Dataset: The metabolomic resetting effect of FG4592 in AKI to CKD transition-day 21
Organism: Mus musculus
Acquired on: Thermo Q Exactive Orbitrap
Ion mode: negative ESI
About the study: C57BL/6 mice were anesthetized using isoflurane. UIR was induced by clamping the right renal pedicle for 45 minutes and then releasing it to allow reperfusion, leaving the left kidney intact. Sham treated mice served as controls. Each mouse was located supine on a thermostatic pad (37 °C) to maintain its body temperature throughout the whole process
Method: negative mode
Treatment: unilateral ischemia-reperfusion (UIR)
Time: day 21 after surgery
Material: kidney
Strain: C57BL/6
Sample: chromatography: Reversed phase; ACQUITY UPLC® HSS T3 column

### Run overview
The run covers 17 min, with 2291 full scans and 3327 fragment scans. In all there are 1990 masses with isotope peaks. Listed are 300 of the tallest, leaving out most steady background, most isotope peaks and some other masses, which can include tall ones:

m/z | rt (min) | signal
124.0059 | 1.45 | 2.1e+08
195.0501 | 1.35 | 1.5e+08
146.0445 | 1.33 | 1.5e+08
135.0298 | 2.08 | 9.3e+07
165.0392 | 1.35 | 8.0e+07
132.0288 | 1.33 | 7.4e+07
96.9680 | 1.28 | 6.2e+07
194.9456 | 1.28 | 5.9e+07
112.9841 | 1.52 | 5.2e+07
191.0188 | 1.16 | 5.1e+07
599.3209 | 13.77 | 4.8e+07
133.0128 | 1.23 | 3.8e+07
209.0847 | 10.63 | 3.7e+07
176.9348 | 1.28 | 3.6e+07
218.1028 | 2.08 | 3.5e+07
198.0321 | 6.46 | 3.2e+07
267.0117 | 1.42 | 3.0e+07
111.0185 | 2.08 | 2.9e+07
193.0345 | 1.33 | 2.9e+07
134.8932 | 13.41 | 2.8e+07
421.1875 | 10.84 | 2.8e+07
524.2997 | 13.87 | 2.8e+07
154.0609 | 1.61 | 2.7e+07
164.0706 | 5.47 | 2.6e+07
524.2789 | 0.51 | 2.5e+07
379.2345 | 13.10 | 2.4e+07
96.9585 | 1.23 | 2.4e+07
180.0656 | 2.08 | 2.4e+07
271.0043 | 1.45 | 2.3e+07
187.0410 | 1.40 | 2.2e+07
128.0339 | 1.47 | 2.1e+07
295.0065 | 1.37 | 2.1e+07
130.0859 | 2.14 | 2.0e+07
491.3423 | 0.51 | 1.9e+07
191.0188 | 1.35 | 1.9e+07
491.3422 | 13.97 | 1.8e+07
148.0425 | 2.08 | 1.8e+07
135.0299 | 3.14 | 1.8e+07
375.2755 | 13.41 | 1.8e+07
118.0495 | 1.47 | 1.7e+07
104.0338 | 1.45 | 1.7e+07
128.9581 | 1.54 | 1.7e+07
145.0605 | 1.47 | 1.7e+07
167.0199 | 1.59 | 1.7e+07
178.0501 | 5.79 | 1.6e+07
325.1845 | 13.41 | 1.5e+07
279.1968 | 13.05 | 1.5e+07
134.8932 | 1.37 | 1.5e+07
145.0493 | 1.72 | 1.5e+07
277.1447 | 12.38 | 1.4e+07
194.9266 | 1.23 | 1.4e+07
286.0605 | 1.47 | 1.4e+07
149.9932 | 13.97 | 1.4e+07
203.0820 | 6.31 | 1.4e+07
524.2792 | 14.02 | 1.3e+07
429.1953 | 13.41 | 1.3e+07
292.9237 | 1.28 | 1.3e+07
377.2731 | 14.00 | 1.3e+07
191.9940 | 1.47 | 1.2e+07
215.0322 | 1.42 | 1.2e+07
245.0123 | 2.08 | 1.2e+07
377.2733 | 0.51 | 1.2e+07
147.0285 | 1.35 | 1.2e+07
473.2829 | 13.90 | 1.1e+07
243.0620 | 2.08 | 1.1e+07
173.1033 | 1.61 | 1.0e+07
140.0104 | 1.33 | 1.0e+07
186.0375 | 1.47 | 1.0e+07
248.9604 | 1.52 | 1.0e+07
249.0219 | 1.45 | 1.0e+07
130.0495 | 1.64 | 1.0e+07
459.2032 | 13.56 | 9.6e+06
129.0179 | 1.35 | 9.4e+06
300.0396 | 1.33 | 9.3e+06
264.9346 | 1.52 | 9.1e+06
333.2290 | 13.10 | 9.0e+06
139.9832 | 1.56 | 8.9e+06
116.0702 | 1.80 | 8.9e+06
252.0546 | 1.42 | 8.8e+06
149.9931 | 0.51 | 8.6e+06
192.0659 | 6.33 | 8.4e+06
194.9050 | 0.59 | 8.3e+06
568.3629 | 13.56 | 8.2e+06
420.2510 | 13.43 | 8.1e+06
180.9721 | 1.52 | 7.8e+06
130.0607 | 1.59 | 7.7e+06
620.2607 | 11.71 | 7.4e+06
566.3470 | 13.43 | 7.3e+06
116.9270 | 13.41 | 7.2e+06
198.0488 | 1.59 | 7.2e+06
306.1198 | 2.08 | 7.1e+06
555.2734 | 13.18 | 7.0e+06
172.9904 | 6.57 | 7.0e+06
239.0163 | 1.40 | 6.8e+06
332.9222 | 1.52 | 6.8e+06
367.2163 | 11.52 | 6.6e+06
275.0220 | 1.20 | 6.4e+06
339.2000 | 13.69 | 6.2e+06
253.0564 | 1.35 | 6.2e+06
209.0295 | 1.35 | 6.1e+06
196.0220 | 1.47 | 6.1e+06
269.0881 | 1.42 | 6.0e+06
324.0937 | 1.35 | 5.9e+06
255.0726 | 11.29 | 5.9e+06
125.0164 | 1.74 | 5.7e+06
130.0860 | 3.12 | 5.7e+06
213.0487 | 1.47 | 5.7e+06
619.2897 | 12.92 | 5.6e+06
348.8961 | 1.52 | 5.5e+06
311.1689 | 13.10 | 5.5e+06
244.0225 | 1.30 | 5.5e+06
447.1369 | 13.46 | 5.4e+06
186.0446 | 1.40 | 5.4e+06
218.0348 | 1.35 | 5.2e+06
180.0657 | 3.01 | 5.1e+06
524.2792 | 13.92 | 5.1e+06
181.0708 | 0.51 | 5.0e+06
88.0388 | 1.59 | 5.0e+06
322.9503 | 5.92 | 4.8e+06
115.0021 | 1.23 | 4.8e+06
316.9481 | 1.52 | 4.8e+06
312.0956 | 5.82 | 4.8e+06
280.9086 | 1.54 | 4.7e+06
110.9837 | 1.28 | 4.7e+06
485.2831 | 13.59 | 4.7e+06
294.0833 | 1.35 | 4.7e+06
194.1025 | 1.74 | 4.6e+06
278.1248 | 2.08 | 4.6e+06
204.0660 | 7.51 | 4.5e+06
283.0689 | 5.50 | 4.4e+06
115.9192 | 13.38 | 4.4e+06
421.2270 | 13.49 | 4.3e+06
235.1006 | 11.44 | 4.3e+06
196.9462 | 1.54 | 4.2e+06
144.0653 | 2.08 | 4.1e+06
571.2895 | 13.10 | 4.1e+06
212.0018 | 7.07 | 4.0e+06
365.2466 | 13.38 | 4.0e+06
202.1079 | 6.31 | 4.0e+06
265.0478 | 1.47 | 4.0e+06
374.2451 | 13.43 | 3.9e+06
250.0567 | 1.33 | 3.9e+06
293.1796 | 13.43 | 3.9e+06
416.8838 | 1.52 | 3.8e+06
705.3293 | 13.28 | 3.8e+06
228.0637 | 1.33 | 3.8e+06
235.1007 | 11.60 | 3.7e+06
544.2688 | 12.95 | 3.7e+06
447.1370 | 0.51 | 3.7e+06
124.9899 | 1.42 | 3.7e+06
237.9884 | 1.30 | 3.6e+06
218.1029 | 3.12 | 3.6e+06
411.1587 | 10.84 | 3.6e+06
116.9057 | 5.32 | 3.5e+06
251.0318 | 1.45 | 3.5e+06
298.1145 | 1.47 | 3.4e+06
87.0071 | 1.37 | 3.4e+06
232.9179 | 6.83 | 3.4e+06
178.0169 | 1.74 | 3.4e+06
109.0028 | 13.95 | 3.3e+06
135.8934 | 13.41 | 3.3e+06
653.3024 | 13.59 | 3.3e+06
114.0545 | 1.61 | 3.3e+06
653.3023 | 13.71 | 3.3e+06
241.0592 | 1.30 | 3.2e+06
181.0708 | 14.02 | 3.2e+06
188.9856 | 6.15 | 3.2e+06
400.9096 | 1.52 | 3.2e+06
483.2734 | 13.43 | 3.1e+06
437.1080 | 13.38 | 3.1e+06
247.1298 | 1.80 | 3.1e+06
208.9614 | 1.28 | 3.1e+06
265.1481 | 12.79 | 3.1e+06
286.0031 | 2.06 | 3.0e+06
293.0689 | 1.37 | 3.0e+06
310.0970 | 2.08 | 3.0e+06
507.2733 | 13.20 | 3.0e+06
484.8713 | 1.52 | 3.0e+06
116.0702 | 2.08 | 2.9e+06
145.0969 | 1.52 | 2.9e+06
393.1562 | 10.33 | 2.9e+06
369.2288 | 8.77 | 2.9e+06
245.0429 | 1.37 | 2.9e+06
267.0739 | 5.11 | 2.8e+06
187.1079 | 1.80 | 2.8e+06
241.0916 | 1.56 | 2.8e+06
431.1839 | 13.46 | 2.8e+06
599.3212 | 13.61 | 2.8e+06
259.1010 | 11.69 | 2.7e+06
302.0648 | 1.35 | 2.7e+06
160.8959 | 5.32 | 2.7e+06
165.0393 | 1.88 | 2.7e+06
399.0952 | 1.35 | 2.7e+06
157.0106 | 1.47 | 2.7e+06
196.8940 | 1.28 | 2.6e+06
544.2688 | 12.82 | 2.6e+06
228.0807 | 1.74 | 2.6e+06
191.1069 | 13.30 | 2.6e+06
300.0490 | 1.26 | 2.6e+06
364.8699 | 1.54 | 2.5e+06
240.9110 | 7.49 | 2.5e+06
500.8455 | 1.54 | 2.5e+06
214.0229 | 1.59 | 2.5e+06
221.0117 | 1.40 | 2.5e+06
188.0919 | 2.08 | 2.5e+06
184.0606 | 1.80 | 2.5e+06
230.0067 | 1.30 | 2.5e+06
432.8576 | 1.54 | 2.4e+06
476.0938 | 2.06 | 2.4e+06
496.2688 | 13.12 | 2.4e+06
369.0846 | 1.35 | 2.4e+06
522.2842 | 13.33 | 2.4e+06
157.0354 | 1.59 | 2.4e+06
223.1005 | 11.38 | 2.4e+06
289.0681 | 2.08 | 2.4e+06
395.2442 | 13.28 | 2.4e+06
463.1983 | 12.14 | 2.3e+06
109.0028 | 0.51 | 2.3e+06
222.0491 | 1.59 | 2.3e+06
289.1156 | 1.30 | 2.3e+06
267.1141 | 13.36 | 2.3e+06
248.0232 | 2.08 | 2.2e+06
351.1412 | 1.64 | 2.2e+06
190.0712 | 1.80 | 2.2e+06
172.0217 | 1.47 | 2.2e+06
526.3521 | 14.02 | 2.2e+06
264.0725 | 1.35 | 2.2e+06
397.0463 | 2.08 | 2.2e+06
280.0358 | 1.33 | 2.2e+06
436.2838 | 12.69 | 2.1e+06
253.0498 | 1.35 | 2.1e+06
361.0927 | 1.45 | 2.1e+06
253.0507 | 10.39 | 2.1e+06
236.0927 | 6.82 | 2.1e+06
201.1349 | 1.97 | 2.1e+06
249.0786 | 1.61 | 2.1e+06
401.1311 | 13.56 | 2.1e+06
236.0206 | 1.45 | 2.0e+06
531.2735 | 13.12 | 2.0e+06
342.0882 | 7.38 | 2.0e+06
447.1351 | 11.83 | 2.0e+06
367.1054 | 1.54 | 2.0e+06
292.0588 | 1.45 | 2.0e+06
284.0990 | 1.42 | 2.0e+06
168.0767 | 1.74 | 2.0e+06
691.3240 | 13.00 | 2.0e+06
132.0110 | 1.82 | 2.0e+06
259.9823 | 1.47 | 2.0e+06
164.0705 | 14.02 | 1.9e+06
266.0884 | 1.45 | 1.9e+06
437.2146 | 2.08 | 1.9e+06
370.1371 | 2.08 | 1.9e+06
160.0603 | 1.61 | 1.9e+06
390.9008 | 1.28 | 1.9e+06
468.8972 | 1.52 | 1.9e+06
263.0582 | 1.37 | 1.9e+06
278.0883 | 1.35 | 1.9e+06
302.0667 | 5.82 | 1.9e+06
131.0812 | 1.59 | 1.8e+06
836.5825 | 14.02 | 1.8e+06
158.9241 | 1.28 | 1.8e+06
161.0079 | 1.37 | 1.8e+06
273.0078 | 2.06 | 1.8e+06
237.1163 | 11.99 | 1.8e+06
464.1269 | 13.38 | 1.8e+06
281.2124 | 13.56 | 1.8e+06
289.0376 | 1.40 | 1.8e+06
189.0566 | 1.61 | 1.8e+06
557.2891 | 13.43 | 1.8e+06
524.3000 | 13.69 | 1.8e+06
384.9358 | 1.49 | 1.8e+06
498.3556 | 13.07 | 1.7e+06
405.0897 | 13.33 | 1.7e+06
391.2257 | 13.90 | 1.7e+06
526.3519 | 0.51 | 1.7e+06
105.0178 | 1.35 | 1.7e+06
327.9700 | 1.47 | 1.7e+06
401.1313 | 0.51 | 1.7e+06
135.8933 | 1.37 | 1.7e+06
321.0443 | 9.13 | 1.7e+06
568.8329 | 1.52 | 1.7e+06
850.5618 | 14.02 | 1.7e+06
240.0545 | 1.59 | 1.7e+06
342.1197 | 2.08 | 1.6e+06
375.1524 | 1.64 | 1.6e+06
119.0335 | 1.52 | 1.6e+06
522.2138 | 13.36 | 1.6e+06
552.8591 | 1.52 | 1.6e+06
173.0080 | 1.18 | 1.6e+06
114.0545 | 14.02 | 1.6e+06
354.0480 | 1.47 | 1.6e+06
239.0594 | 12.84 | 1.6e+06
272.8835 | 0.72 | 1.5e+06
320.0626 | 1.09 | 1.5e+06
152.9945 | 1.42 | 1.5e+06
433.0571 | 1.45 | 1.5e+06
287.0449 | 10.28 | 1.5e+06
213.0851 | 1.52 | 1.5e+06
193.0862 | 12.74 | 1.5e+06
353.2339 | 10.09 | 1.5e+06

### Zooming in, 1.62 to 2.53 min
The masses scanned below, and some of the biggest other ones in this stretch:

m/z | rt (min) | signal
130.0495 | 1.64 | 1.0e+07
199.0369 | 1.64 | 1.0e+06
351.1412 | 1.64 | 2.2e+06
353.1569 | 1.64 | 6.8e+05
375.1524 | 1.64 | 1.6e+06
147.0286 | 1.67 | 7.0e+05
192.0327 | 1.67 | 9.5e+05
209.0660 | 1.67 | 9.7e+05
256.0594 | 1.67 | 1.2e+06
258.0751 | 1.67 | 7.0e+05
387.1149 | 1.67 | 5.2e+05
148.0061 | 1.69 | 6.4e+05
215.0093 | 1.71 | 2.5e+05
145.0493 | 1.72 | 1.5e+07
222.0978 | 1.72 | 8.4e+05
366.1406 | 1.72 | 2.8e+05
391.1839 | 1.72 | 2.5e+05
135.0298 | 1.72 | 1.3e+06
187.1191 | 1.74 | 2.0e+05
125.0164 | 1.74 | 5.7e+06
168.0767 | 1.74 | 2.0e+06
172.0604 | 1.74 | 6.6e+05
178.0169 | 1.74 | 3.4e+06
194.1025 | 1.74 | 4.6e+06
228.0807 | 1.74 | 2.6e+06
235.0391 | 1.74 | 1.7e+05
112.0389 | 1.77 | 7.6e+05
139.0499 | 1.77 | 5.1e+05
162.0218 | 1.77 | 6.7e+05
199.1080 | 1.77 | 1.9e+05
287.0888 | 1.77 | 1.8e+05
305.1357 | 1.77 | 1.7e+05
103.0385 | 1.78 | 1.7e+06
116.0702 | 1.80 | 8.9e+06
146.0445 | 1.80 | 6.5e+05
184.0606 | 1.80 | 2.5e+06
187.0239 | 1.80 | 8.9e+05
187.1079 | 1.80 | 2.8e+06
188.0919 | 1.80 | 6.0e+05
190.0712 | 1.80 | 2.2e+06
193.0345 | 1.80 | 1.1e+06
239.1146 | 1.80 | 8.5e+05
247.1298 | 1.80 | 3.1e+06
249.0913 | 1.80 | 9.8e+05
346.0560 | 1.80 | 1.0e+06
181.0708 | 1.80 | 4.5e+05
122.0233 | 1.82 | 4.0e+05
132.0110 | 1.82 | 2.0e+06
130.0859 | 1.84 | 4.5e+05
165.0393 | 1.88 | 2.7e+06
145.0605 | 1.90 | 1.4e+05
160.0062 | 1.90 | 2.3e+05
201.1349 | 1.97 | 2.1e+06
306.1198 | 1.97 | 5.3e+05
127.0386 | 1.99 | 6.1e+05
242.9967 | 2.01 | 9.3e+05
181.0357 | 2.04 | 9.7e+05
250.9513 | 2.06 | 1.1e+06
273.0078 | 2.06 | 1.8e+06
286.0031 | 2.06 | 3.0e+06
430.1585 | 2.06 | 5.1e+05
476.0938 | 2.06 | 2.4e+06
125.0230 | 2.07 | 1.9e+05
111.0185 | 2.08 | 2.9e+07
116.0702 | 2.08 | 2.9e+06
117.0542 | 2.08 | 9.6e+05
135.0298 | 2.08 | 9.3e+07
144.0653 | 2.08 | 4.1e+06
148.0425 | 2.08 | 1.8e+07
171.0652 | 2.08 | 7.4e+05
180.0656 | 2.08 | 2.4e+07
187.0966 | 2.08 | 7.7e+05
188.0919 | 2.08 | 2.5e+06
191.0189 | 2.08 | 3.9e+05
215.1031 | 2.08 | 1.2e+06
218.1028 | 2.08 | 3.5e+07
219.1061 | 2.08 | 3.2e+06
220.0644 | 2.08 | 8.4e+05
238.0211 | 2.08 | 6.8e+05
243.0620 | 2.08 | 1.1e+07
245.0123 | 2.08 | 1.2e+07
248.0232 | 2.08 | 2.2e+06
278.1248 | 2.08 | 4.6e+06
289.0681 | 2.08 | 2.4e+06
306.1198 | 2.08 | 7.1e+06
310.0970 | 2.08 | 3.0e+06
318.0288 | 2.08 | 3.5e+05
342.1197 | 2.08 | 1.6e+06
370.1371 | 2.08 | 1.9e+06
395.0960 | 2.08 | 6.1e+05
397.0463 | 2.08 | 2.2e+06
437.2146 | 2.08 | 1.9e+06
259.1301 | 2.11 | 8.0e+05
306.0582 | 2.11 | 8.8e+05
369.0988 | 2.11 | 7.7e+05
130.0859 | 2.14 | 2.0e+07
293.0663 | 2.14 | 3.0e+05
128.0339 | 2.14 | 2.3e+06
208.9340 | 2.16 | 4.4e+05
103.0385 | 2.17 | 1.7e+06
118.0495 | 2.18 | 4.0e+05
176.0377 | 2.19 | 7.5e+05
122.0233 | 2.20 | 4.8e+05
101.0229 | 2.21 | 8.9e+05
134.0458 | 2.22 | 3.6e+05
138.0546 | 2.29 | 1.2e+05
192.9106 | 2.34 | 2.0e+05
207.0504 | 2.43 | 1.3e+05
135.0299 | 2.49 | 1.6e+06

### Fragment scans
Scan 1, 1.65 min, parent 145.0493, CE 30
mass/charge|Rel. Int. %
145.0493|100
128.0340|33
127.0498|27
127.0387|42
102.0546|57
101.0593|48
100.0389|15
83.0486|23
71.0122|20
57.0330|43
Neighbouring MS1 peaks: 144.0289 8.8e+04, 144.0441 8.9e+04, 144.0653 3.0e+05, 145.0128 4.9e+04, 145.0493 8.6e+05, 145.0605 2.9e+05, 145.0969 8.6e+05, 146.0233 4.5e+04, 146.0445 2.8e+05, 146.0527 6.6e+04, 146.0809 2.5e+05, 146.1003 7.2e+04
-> The ion is C6H9O4-. The spectrum may be mixed.
Peak formulas, by exact mass: 145.0493 C6H9O4- (precursor) | 127.0387 C6H7O3- (H2O lost) | 101.0593 C5H9O2- (CO2 lost) | 83.0486 C5H7O- (CH2O3 lost) | 71.0122 C3H3O2- (C3H6O2 lost) | 57.0330 C3H5O- (C3H4O3 lost)

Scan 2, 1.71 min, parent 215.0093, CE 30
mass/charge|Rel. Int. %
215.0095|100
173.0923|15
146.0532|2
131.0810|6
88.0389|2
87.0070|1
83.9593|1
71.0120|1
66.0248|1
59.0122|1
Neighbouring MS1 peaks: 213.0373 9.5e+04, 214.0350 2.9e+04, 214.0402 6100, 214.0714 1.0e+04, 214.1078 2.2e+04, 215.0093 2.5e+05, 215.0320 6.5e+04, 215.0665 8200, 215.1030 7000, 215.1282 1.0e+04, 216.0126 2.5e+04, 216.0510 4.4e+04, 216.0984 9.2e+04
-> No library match. No formula scored well. Fragments with one fitting formula: 87.0070 C3H3O3-, 71.0120 C3H3O2-, 59.0122 C2H3O2-.

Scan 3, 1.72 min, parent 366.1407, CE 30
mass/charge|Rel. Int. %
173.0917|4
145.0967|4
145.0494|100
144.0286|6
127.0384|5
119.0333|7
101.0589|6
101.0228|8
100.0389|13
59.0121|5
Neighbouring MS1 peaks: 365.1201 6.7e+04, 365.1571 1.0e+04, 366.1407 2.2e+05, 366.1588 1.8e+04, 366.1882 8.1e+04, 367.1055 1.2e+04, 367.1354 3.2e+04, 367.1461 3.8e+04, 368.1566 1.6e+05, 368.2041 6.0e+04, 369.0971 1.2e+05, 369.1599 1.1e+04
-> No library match. Ranked ion formulas (unconfirmed): C13H25N3O7P- 0.10. Fragments with one fitting formula: 59.0121 C2H3O2-.

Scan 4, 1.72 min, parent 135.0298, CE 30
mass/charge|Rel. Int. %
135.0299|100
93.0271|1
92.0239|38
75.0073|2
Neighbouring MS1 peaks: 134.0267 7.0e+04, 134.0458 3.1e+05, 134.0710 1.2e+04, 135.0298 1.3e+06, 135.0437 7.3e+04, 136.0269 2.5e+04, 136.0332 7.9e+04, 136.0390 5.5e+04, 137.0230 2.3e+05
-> Ion formula probably C4H7O5-. Another ion of the same compound would help confirm this.

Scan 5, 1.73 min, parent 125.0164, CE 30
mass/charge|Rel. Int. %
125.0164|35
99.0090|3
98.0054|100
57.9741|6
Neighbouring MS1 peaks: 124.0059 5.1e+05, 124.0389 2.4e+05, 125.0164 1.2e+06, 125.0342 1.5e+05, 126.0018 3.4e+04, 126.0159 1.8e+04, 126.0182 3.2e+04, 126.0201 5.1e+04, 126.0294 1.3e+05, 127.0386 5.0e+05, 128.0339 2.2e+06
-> C5H5N2S-; most likely C5H6N2S as [M-H]-. No structure assigned. This scan alone may not settle the call.
Peak formulas, by exact mass: 125.0164 C5H5N2S- (precursor) | 98.0054 C4H4NS- (HCN lost) | 57.9741 CNS- (C4H5N lost)

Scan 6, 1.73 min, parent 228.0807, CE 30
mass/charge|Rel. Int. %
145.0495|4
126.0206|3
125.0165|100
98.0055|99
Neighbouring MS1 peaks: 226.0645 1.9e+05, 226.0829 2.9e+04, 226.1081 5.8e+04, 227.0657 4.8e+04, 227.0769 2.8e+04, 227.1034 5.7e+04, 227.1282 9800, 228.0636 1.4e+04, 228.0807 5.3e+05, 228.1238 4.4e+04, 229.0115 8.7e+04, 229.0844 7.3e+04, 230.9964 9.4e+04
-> Likely Ergothioneine, C[N+](C)(C)C(Cc1cnc([S-])[nH]1)C(=O)O (C9H15N3O2S, [M-H]-). Likely class: Carboxylic acids and derivatives.
Candidates for C9H15N3O2S [M-H]-, with the chance of each: Ergothioneine, C[N+](C)(C)C(Cc1cnc([S-])[nH]1)C(=O)O: 83% | other: 17%
Peak formulas, by exact mass: 125.0165 C5H5N2S- (C4H9NO2 lost) | 98.0055 C4H4NS- (C5H10N2O2 lost)

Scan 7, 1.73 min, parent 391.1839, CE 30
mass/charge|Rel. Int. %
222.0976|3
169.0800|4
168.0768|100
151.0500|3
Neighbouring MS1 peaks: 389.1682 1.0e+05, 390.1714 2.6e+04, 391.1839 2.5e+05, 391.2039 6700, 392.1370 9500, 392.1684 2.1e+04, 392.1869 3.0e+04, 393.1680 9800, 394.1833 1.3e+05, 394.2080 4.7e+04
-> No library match. Ranked ion formulas (unconfirmed): C20H27N2O6- 0.24.

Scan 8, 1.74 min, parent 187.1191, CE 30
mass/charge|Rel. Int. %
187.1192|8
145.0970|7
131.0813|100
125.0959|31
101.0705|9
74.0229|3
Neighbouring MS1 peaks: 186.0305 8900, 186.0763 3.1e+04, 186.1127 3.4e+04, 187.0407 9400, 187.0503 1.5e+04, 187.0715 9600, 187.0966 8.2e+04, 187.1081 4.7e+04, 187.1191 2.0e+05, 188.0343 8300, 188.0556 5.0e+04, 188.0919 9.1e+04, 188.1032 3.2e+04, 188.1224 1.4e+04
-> Likely Targinine, CNC(=N)NCCCC(N)C(=O)O (C7H16N4O2, [M-H]-). Likely class: Carboxylic acids and derivatives.
Candidates for C7H16N4O2 [M-H]-, with the chance of each: Targinine, CNC(=N)NCCCC(N)C(=O)O: 82% | other: 18%
Peak formulas, by exact mass: 187.1192 C7H15N4O2- (precursor) | 145.0970 C6H13N2O2- (CH2N2 lost) | 131.0813 C5H11N2O2- (C2H4N2 lost) | 101.0705 C4H9N2O- (C3H6N2O lost)

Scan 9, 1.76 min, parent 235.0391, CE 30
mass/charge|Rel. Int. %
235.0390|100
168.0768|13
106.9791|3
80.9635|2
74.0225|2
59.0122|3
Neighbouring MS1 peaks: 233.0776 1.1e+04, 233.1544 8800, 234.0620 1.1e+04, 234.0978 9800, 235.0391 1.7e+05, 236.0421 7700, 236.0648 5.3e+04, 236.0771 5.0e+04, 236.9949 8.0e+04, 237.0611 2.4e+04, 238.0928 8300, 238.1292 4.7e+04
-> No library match. No formula scored well. Fragments with one fitting formula: 74.0225 C2H4NO2-, 59.0122 C2H3O2-. Possible markers: 74.0225 (glycinate).

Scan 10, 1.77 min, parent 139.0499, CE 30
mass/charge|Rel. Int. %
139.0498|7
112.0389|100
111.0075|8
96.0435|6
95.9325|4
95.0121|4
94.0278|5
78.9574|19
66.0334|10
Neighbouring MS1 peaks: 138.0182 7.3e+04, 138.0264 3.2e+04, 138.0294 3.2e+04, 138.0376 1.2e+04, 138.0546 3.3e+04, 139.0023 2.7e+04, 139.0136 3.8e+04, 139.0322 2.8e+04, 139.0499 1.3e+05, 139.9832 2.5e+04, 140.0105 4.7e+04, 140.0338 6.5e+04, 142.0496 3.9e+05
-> C6H7N2O2-; most likely C6H8N2O2 as [M-H]-. No structure assigned.
Peak formulas, by exact mass: 139.0498 C6H7N2O2- (precursor) | 112.0389 C5H6NO2- (HCN lost) | 96.0435 C5H6NO- (HNCO lost) | 95.0121 C5H3O2- (CH4N2 lost) | 94.0278 C5H4NO- (CH3NO lost) | 66.0334 C4H4N- (C2H3NO2 lost)

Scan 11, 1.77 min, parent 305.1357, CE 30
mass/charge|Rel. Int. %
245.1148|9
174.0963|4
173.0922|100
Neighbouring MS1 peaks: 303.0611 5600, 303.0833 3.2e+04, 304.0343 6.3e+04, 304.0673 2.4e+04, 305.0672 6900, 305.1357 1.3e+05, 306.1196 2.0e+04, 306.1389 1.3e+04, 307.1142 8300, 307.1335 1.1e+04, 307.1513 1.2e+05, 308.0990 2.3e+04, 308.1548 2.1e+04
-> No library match. No formula scored well. Losses from the precursor: C5H8O4 to 173.0922.

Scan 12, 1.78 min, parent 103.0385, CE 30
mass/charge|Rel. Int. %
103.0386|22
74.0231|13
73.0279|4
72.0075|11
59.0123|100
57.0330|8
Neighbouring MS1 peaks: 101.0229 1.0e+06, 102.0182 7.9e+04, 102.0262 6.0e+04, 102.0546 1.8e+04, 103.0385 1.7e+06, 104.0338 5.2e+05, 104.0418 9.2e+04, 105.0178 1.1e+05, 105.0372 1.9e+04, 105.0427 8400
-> The ion is C4H7O3-.
Peak formulas, by exact mass: 103.0386 C4H7O3- (precursor) | 59.0123 C2H3O2- (C2H4O lost) | 57.0330 C3H5O- (CH2O2 lost)

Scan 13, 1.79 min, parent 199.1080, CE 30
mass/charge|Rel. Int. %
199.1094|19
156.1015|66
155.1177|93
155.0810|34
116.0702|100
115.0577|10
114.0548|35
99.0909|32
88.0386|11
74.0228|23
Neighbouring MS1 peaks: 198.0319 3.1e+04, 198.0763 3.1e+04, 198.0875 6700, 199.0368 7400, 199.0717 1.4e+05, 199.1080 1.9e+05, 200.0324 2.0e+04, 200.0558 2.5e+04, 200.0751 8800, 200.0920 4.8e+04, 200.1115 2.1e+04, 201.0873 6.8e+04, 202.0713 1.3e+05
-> Ion formula probably C9H15N2O3-.
Peak formulas, by exact mass: 156.1015 C8H14NO2- (HNCO lost) | 155.1177 C8H15N2O- (CO2 lost) | 155.0810 C7H11N2O2- (C2H4O lost) | 116.0702 C5H10NO2- (C4H5NO lost) | 114.0548 C5H8NO2- (C4H7NO lost) | 99.0909 C5H11N2- (C4H4O3 lost) | 88.0386 C3H6NO2- (C6H9NO lost) | 74.0228 C2H4NO2- (C7H11NO lost)

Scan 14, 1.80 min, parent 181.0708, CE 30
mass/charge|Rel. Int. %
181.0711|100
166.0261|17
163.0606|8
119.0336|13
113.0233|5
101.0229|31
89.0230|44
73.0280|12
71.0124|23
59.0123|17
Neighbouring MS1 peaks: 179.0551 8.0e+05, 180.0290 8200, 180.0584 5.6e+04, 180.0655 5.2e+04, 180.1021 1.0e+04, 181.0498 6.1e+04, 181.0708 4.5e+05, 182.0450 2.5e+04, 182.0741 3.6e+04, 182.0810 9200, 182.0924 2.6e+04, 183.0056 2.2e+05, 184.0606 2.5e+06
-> Tentative: Mannitol (C6H14O6, [M-H]-), OCC(O)C(O)C(O)C(O)CO, or a close isomer. Compound class: Organic oxygen compounds > Organooxygen compounds.
Peak formulas, by exact mass: 181.0711 C6H13O6- (precursor) | 163.0606 C6H11O5- (H2O lost) | 119.0336 C4H7O4- (C2H6O2 lost) | 113.0233 C5H5O3- | 101.0229 C4H5O3- | 89.0230 C3H5O3- (C3H8O3 lost) | 73.0280 C3H5O2- (C3H8O4 lost) | 71.0124 C3H3O2- | 59.0123 C2H3O2- (C4H10O4 lost)

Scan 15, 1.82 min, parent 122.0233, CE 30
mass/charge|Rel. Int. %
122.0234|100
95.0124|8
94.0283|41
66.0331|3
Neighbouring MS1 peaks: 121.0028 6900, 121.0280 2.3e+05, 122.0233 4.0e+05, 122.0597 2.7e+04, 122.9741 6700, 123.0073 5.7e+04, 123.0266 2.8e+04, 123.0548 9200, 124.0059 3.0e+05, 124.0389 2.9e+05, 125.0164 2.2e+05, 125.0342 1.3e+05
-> C6H4NO2-; most likely C6H5NO2 as [M-H]-. No structure assigned.
Peak formulas, by exact mass: 122.0234 C6H4NO2- (precursor) | 95.0124 C5H3O2- (HCN lost) | 94.0283 C5H4NO- (CO lost) | 66.0331 C4H4N- (C2O2 lost)

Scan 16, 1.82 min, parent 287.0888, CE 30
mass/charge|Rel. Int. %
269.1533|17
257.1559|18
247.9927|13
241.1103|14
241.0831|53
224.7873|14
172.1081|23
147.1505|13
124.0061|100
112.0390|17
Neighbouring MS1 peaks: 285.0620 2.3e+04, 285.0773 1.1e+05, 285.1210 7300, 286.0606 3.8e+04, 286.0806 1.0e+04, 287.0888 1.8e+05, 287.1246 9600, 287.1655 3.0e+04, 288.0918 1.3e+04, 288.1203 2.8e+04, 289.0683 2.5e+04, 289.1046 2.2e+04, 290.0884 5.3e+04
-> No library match. No formula scored well. Losses from the precursor: CH2O2 to 241.0831.

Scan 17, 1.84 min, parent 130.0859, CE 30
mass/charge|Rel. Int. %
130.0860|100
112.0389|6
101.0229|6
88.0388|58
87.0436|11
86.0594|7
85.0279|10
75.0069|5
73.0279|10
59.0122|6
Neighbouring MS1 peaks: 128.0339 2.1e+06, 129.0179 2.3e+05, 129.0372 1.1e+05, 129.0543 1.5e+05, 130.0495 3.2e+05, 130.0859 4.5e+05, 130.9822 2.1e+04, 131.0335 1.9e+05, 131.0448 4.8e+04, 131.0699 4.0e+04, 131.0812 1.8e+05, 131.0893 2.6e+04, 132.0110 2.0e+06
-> C6H12NO2-; most likely C6H13NO2 as [M-H]-. No structure assigned. Likely class: Carboxylic acids and derivatives.
Candidates for C6H13NO2 [M-H]-, with the chance of each: Leucine, CC(C)CC(N)C(=O)O: 23% | 2-(propan-2-ylamino)propanoic acid, CC(C)NC(C)C(=O)O: 6% | Isoleucine, CCC(C)C(N)C(=O)O: 4% | other: 67%
Peak formulas, by exact mass: 130.0860 C6H12NO2- (precursor) | 88.0388 C3H6NO2- (C3H6 lost) | 87.0436 C4H7O2- (C2H5N lost) | 86.0594 C4H8NO- (C2H4O lost) | 85.0279 C4H5O2- (C2H7N lost) | 73.0279 C3H5O2- (C3H7N lost) | 59.0122 C2H3O2- (C4H9N lost)

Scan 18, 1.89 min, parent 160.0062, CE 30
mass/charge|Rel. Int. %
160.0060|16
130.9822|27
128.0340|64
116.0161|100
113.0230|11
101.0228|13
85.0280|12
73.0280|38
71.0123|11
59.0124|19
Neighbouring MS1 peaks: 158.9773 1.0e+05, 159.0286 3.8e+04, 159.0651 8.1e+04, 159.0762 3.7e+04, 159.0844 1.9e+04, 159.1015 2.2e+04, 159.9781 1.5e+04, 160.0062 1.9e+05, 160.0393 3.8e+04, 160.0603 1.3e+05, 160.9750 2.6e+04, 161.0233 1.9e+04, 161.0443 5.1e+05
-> Ion formula probably C5H6NO3S-. Another ion of the same compound would help confirm this. The spectrum may be mixed.
Peak formulas, by exact mass: 160.0060 C5H6NO3S- (precursor) | 128.0340 C5H6NO3- (S lost) | 116.0161 C4H6NOS- (CO2 lost) | 113.0230 C5H5O3- (HNS lost) | 101.0228 C4H5O3- (CHNS lost) | 85.0280 C4H5O2- (CHNOS lost) | 73.0280 C3H5O2- (C2HNOS lost) | 71.0123 C3H3O2- (C2H3NOS lost) | 59.0124 C2H3O2- (C3H3NOS lost)

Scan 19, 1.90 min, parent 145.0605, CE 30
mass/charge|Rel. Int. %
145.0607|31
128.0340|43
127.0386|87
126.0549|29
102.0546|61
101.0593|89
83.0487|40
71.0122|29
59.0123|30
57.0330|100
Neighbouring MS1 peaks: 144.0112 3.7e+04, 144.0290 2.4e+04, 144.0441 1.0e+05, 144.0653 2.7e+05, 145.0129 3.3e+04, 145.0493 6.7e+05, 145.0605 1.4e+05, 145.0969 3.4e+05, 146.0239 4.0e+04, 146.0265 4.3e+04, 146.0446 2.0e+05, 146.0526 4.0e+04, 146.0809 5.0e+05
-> [M-H]- of C5H10N2O3; best candidate, uncertain: Glutamine, NC(=O)CCC(N)C(=O)O. The spectrum may be mixed.
Candidates for C5H10N2O3 [M-H]-, with the chance of each: Glutamine, NC(=O)CCC(N)C(=O)O: 59% | other: 41%
Peak formulas, by exact mass: 145.0607 C5H9N2O3- (precursor) | 128.0340 C5H6NO3- (NH3 lost) | 102.0546 C4H8NO2- (HNCO lost) | 71.0122 C3H3O2- (C2H6N2O lost) | 59.0123 C2H3O2- (C3H6N2O lost) | 57.0330 C3H5O- (C2H4N2O2 lost)

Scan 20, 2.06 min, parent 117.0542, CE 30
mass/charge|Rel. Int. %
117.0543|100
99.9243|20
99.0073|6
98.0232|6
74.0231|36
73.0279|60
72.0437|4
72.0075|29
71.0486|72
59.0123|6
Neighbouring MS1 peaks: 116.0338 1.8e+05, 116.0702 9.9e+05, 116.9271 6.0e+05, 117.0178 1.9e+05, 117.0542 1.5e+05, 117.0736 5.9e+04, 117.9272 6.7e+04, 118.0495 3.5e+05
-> Ion formula probably C5H9O3-. The spectrum may be mixed.
Peak formulas, by exact mass: 117.0543 C5H9O3- (precursor) | 73.0279 C3H5O2- (C2H4O lost) | 71.0486 C4H7O- (CH2O2 lost) | 59.0123 C2H3O2- (C3H6O lost)

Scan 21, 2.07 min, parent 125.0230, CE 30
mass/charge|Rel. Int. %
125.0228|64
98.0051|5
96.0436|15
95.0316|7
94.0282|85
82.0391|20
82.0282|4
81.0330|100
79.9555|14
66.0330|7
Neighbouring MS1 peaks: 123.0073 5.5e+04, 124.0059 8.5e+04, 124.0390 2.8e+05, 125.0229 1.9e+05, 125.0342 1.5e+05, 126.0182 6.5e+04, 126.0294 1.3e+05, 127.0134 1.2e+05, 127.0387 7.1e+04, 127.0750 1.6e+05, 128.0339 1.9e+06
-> C6H5O3-; most likely C6H6O3 as [M-H]-. No structure assigned.

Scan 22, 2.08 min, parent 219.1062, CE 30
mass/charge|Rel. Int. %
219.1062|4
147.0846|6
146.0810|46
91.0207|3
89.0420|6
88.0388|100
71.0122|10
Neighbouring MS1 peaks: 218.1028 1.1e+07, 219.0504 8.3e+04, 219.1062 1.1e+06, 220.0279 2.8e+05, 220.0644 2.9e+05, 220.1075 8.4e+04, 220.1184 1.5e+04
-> C9H16NO5-; most likely C9H17NO5 as [M-H]-. No structure assigned. Likely class: Carboxylic acids and derivatives. What was isolated is the M+1 isotope of that ion.

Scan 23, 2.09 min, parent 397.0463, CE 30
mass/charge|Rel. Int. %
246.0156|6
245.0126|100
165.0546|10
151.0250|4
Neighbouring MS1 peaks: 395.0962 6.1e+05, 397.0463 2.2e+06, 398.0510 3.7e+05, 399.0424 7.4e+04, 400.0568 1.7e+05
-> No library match. Ranked ion formulas (unconfirmed): C12H18N2O9PS- 0.20; C13H17O12S- 0.19; C10H21O12S2- 0.10.

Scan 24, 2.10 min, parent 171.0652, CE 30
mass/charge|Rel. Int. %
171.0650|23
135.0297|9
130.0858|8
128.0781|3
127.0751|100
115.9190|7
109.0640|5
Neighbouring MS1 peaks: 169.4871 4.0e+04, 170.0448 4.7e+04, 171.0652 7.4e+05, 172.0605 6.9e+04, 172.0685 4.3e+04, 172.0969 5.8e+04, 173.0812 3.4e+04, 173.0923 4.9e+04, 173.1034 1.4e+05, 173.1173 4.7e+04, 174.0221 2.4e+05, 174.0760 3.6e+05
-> C8H11O4-; most likely C8H12O4 as [M-H]-. No structure assigned.
Peak formulas, by exact mass: 171.0650 C8H11O4- (precursor) | 127.0751 C7H11O2- (CO2 lost) | 109.0640 C7H9O- (CH2O3 lost)

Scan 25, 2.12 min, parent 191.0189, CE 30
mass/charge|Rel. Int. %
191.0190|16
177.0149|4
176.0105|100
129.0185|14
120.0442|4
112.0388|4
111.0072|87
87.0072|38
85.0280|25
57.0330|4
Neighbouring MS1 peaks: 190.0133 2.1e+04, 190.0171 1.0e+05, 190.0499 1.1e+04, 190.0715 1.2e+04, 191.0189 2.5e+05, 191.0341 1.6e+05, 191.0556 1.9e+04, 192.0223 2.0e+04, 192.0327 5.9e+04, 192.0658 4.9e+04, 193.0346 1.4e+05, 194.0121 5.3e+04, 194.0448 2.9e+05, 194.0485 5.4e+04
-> The ion is C6H7O7-. Likely class: Carboxylic acids and derivatives.
Peak formulas, by exact mass: 191.0190 C6H7O7- (precursor) | 129.0185 C5H5O4- (CH2O3 lost) | 111.0072 C5H3O3- (CH4O4 lost) | 87.0072 C3H3O3- (C3H4O4 lost) | 85.0280 C4H5O2- (C2H2O5 lost)

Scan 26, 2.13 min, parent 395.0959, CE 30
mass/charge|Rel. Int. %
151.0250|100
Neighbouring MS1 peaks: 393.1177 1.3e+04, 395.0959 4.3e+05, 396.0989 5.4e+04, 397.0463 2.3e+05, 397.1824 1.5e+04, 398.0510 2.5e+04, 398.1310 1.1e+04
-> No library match. Ranked ion formulas (unconfirmed): C18H19O10- 0.72. The first would be C18H20O10 as [M-H]-.

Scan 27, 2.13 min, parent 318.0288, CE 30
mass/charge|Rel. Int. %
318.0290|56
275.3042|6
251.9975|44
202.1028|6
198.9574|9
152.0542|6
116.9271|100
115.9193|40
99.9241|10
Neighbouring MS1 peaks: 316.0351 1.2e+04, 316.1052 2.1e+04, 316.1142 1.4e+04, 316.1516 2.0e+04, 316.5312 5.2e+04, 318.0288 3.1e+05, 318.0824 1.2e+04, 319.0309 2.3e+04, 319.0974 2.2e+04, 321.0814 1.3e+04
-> Reads as inorganic or metal-containing ion.

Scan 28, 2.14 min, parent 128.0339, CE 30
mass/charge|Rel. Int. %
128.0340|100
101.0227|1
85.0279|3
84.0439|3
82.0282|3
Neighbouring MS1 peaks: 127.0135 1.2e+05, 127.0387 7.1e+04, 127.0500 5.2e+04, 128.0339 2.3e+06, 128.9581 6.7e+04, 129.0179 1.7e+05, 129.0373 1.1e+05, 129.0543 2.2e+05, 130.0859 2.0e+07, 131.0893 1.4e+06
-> The ion is C5H6NO3-.
Peak formulas, by exact mass: 128.0340 C5H6NO3- (precursor) | 101.0227 C4H5O3- (HCN lost) | 85.0279 C4H5O2- (HNCO lost) | 84.0439 C4H6NO- (CO2 lost) | 82.0282 C4H4NO- (CH2O2 lost)

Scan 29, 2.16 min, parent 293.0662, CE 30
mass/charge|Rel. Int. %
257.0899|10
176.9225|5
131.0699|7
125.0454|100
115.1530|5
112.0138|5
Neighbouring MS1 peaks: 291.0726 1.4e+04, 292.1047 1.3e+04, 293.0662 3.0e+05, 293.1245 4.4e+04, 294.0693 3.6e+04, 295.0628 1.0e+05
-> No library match. Ranked ion formulas (unconfirmed): C15H9N4O3- 0.14.

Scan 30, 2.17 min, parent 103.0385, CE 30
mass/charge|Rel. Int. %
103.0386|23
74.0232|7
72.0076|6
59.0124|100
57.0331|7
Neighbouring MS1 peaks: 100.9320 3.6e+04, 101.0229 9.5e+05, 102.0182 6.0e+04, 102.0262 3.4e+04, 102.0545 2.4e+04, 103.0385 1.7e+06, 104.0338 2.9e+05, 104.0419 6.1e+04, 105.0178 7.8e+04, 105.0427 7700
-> The ion is C4H7O3-.
Peak formulas, by exact mass: 103.0386 C4H7O3- (precursor) | 59.0124 C2H3O2- (C2H4O lost) | 57.0331 C3H5O- (CH2O2 lost)

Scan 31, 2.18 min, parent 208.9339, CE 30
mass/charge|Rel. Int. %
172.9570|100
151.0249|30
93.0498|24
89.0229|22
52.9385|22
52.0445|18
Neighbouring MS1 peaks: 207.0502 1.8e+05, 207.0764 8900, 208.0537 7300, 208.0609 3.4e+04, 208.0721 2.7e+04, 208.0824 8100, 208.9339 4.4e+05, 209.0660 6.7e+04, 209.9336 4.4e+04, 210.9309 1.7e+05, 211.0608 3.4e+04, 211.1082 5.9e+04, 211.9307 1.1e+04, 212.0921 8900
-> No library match. No formula scored well. Losses from the precursor: HCl to 172.9570.

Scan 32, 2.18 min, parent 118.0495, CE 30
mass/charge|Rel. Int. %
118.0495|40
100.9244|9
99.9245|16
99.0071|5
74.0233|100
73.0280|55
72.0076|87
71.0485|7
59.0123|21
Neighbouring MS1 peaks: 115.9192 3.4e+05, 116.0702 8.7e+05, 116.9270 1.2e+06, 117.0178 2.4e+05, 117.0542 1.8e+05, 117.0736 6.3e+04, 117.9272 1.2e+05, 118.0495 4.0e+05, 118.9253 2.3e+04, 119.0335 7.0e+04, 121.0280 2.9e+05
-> C4H8NO3-; most likely C4H9NO3 as [M-H]-. No structure assigned.
Candidates for C4H9NO3 [M-H]-, with the chance of each: threonine, CC(O)C(N)C(=O)O: 45% | O-methylserine, COCC(N)C(=O)O: 15% | 1-nitrosobutane-2,3-diol, CC(O)C(O)CN=O: 3% | other: 37%
Peak formulas, by exact mass: 118.0495 C4H8NO3- (precursor) | 74.0233 C2H4NO2- (C2H4O lost) | 73.0280 C3H5O2- (CH3NO lost) | 72.0076 C2H2NO2- (C2H6O lost) | 59.0123 C2H3O2- (C2H5NO lost)

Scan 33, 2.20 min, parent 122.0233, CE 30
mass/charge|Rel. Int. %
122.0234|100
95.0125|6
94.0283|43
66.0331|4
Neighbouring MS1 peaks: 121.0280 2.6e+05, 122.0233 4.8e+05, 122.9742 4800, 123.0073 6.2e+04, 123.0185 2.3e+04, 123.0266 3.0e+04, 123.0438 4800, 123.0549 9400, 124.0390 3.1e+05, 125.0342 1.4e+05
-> C6H4NO2-; most likely C6H5NO2 as [M-H]-. No structure assigned.
Peak formulas, by exact mass: 122.0234 C6H4NO2- (precursor) | 95.0125 C5H3O2- (HCN lost) | 94.0283 C5H4NO- (CO lost) | 66.0331 C4H4N- (C2O2 lost)

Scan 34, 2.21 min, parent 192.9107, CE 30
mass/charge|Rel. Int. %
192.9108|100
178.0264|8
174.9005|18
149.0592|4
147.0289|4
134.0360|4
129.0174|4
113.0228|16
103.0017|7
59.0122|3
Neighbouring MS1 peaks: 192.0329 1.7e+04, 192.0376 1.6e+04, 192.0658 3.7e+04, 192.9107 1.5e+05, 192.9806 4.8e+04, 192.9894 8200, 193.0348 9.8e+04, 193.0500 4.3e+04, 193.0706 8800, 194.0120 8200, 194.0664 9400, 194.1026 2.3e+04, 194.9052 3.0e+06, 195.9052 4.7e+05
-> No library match. No formula scored well. Losses from the precursor: H2O to 174.9005. The spectrum may be mixed.

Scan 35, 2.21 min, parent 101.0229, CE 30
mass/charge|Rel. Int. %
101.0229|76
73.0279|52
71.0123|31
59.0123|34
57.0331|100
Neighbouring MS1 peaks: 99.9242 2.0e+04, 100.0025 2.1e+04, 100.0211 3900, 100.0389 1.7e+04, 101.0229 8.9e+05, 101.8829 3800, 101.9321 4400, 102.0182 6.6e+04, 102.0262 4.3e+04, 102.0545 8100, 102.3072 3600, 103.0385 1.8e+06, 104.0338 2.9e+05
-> The ion is C4H5O3-. This scan alone may not settle the call.
Peak formulas, by exact mass: 101.0229 C4H5O3- (precursor) | 73.0279 C3H5O2- (CO lost) | 71.0123 C3H3O2- (CH2O lost) | 59.0123 C2H3O2- (C2H2O lost) | 57.0331 C3H5O- (CO2 lost)

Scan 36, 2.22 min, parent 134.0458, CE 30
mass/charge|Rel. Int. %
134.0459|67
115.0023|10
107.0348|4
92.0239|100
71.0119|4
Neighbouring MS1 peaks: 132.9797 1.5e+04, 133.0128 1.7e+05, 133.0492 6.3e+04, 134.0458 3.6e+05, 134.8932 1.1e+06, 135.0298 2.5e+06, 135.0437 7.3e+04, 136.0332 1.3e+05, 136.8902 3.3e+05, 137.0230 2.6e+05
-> The ion is C5H4N5-. This scan alone may not settle the call.
Peak formulas, by exact mass: 134.0459 C5H4N5- (precursor) | 107.0348 C4H3N4- (HCN lost) | 92.0239 C4H2N3- (CH2N2 lost)

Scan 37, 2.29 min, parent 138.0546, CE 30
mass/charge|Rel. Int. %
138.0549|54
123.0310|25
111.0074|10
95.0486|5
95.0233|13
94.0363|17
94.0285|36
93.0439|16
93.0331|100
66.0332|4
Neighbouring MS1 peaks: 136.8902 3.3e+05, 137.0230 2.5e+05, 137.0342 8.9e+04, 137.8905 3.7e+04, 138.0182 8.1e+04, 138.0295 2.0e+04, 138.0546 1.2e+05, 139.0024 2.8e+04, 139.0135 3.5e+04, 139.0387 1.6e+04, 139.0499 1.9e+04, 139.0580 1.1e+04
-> C7H8NO2-; most likely C7H9NO2 as [M-H]-. No structure assigned. The spectrum may be mixed.
Candidates for C7H9NO2 [M-H]-, with the chance of each: 3,4-Dihydroxybenzylamine, NCc1ccc(O)c(O)c1: 10% | other: 90%
Peak formulas, by exact mass: 138.0549 C7H8NO2- (precursor) | 95.0486 C6H7O- (HNCO lost) | 94.0285 C5H4NO- (C2H4O lost) | 93.0331 C6H5O- (CH3NO lost) | 66.0332 C4H4N- (C3H4O2 lost)

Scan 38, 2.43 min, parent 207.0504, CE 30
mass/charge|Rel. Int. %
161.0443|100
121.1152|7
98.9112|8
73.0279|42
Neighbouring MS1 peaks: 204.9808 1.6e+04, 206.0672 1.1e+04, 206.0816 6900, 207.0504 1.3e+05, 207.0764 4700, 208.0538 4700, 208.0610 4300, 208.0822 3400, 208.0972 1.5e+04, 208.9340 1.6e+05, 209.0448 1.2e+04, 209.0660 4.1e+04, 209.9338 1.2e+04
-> The ion is C7H11O7-.
Peak formulas, by exact mass: 161.0443 C6H9O5- (CH2O2 lost) | 73.0279 C3H5O2- (C4H6O5 lost)

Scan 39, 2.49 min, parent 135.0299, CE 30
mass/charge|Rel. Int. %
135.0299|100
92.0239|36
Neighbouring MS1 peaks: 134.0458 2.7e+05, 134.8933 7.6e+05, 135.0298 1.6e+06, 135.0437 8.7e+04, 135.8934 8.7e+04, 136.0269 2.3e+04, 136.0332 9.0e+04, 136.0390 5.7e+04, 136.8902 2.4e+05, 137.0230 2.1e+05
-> The ion is C5H3N4O-. Likely class: Imidazopyrimidines. This scan alone may not settle the call.
Peak formulas, by exact mass: 135.0299 C5H3N4O- (precursor) | 92.0239 C4H2N3- (HNCO lost)

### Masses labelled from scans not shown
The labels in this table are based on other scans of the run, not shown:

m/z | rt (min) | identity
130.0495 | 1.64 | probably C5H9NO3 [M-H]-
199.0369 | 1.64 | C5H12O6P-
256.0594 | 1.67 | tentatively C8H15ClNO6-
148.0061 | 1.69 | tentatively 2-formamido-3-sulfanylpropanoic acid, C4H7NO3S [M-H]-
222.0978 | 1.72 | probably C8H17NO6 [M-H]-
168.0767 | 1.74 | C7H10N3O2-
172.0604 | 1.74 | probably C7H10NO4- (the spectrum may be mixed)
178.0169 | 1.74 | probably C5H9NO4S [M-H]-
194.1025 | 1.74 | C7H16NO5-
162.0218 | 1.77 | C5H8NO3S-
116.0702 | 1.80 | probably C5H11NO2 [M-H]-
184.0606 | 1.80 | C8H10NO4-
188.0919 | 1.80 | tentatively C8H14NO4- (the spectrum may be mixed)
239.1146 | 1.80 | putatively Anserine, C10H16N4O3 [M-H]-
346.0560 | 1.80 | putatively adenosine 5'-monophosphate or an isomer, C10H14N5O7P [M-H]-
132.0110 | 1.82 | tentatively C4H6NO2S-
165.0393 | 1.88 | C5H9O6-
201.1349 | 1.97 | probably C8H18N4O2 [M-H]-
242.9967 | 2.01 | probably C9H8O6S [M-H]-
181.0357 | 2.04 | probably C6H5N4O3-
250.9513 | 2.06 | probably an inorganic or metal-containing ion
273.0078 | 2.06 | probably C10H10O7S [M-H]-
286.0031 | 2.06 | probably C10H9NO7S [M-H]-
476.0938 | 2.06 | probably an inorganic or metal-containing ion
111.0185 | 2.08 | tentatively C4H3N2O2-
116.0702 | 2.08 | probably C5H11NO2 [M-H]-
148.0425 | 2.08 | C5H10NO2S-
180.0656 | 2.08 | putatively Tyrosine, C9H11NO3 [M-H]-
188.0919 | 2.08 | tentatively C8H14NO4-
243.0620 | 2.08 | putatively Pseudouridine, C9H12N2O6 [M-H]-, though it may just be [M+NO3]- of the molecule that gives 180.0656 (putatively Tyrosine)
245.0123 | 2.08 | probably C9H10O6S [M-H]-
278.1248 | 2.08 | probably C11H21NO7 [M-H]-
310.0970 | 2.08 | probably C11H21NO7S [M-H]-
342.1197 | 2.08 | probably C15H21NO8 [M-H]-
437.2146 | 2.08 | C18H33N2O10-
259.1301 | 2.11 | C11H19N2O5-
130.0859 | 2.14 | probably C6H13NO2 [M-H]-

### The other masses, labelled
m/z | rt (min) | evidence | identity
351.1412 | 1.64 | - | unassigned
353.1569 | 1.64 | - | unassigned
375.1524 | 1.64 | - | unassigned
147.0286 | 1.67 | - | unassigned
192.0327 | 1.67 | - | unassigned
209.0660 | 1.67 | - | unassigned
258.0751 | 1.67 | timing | probably [M+Cl]- of the molecule that gives 222.0978 (C8H17NO6)
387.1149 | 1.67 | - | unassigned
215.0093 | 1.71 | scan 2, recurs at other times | unassigned (perhaps background, or a peak's tail)
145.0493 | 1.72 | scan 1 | C6H9O4- (the spectrum may be mixed)
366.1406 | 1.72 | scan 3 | unassigned
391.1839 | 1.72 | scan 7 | unassigned
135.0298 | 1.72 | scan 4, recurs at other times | tentatively C4H7O5- (perhaps background, or a peak's tail)
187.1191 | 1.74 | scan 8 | likely Targinine, C7H16N4O2 [M-H]-
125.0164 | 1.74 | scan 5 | probably C5H6N2S [M-H]-
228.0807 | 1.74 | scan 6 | likely Ergothioneine, C9H15N3O2S [M-H]-
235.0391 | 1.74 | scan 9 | unassigned
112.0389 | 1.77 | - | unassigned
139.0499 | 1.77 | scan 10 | probably C6H8N2O2 [M-H]-
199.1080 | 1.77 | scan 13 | tentatively C9H15N2O3-
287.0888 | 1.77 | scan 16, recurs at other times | unassigned (perhaps background, or a peak's tail)
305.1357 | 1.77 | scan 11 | unassigned
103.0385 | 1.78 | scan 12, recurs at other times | C4H7O3- (perhaps background, or a peak's tail)
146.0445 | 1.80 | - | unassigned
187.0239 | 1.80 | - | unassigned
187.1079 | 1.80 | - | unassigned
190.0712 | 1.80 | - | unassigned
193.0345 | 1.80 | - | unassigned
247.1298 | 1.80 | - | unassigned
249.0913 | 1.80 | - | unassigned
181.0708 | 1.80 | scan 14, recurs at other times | tentatively Mannitol or an isomer, C6H14O6 [M-H]- (perhaps background, or a peak's tail)
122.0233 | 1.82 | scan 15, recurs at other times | probably C6H5NO2 [M-H]- (perhaps background, or a peak's tail)
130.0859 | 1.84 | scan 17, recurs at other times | probably C6H13NO2 [M-H]- (perhaps background, or a peak's tail)
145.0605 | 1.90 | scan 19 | tentatively Glutamine, C5H10N2O3 [M-H]- (the spectrum may be mixed)
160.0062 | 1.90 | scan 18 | tentatively C5H6NO3S- (the spectrum may be mixed)
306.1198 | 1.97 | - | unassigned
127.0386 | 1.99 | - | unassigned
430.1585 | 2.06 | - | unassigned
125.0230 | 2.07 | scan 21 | probably C6H6O3 [M-H]-
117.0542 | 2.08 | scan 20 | tentatively C5H9O3- (the spectrum may be mixed)
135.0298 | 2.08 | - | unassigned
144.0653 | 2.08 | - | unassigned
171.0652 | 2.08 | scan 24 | probably C8H12O4 [M-H]-
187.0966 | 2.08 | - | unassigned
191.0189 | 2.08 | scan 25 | C6H7O7-
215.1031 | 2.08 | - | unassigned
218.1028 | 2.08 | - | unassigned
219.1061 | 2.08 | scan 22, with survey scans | probably an isotope peak of 218.1028
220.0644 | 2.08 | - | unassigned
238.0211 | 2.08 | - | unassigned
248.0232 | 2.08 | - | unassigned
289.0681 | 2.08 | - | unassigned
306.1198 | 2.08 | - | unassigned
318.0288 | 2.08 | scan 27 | probably an inorganic or metal-containing ion
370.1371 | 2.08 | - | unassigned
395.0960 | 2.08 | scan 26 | unassigned
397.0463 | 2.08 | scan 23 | unassigned
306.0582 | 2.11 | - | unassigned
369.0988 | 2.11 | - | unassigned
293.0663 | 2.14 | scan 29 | unassigned
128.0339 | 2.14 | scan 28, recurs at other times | C5H6NO3- (perhaps background, or a peak's tail)
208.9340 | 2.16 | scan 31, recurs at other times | unassigned (perhaps background, or a peak's tail)
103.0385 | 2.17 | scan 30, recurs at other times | C4H7O3- (perhaps background, or a peak's tail)
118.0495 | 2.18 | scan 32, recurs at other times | probably C4H9NO3 [M-H]- (perhaps background, or a peak's tail)
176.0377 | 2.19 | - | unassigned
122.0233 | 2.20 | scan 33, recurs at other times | probably C6H5NO2 [M-H]- (perhaps background, or a peak's tail)
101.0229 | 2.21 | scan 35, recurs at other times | probably C4H5O3- (perhaps background, or a peak's tail)
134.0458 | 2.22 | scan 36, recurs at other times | probably C5H4N5- (perhaps background, or a peak's tail)
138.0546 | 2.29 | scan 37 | probably C7H9NO2 [M-H]- (the spectrum may be mixed)
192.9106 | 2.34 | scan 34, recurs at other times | unassigned (perhaps background, or a peak's tail)
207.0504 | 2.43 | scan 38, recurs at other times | C7H11O7- (perhaps background, or a peak's tail)
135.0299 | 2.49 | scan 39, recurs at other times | probably C5H3N4O- (perhaps background, or a peak's tail)

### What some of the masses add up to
- At 1.72 min, 2 masses probably come from one molecule, C8H17NO6: 222.0978 [M-H]- and 258.0751 [M+Cl]-.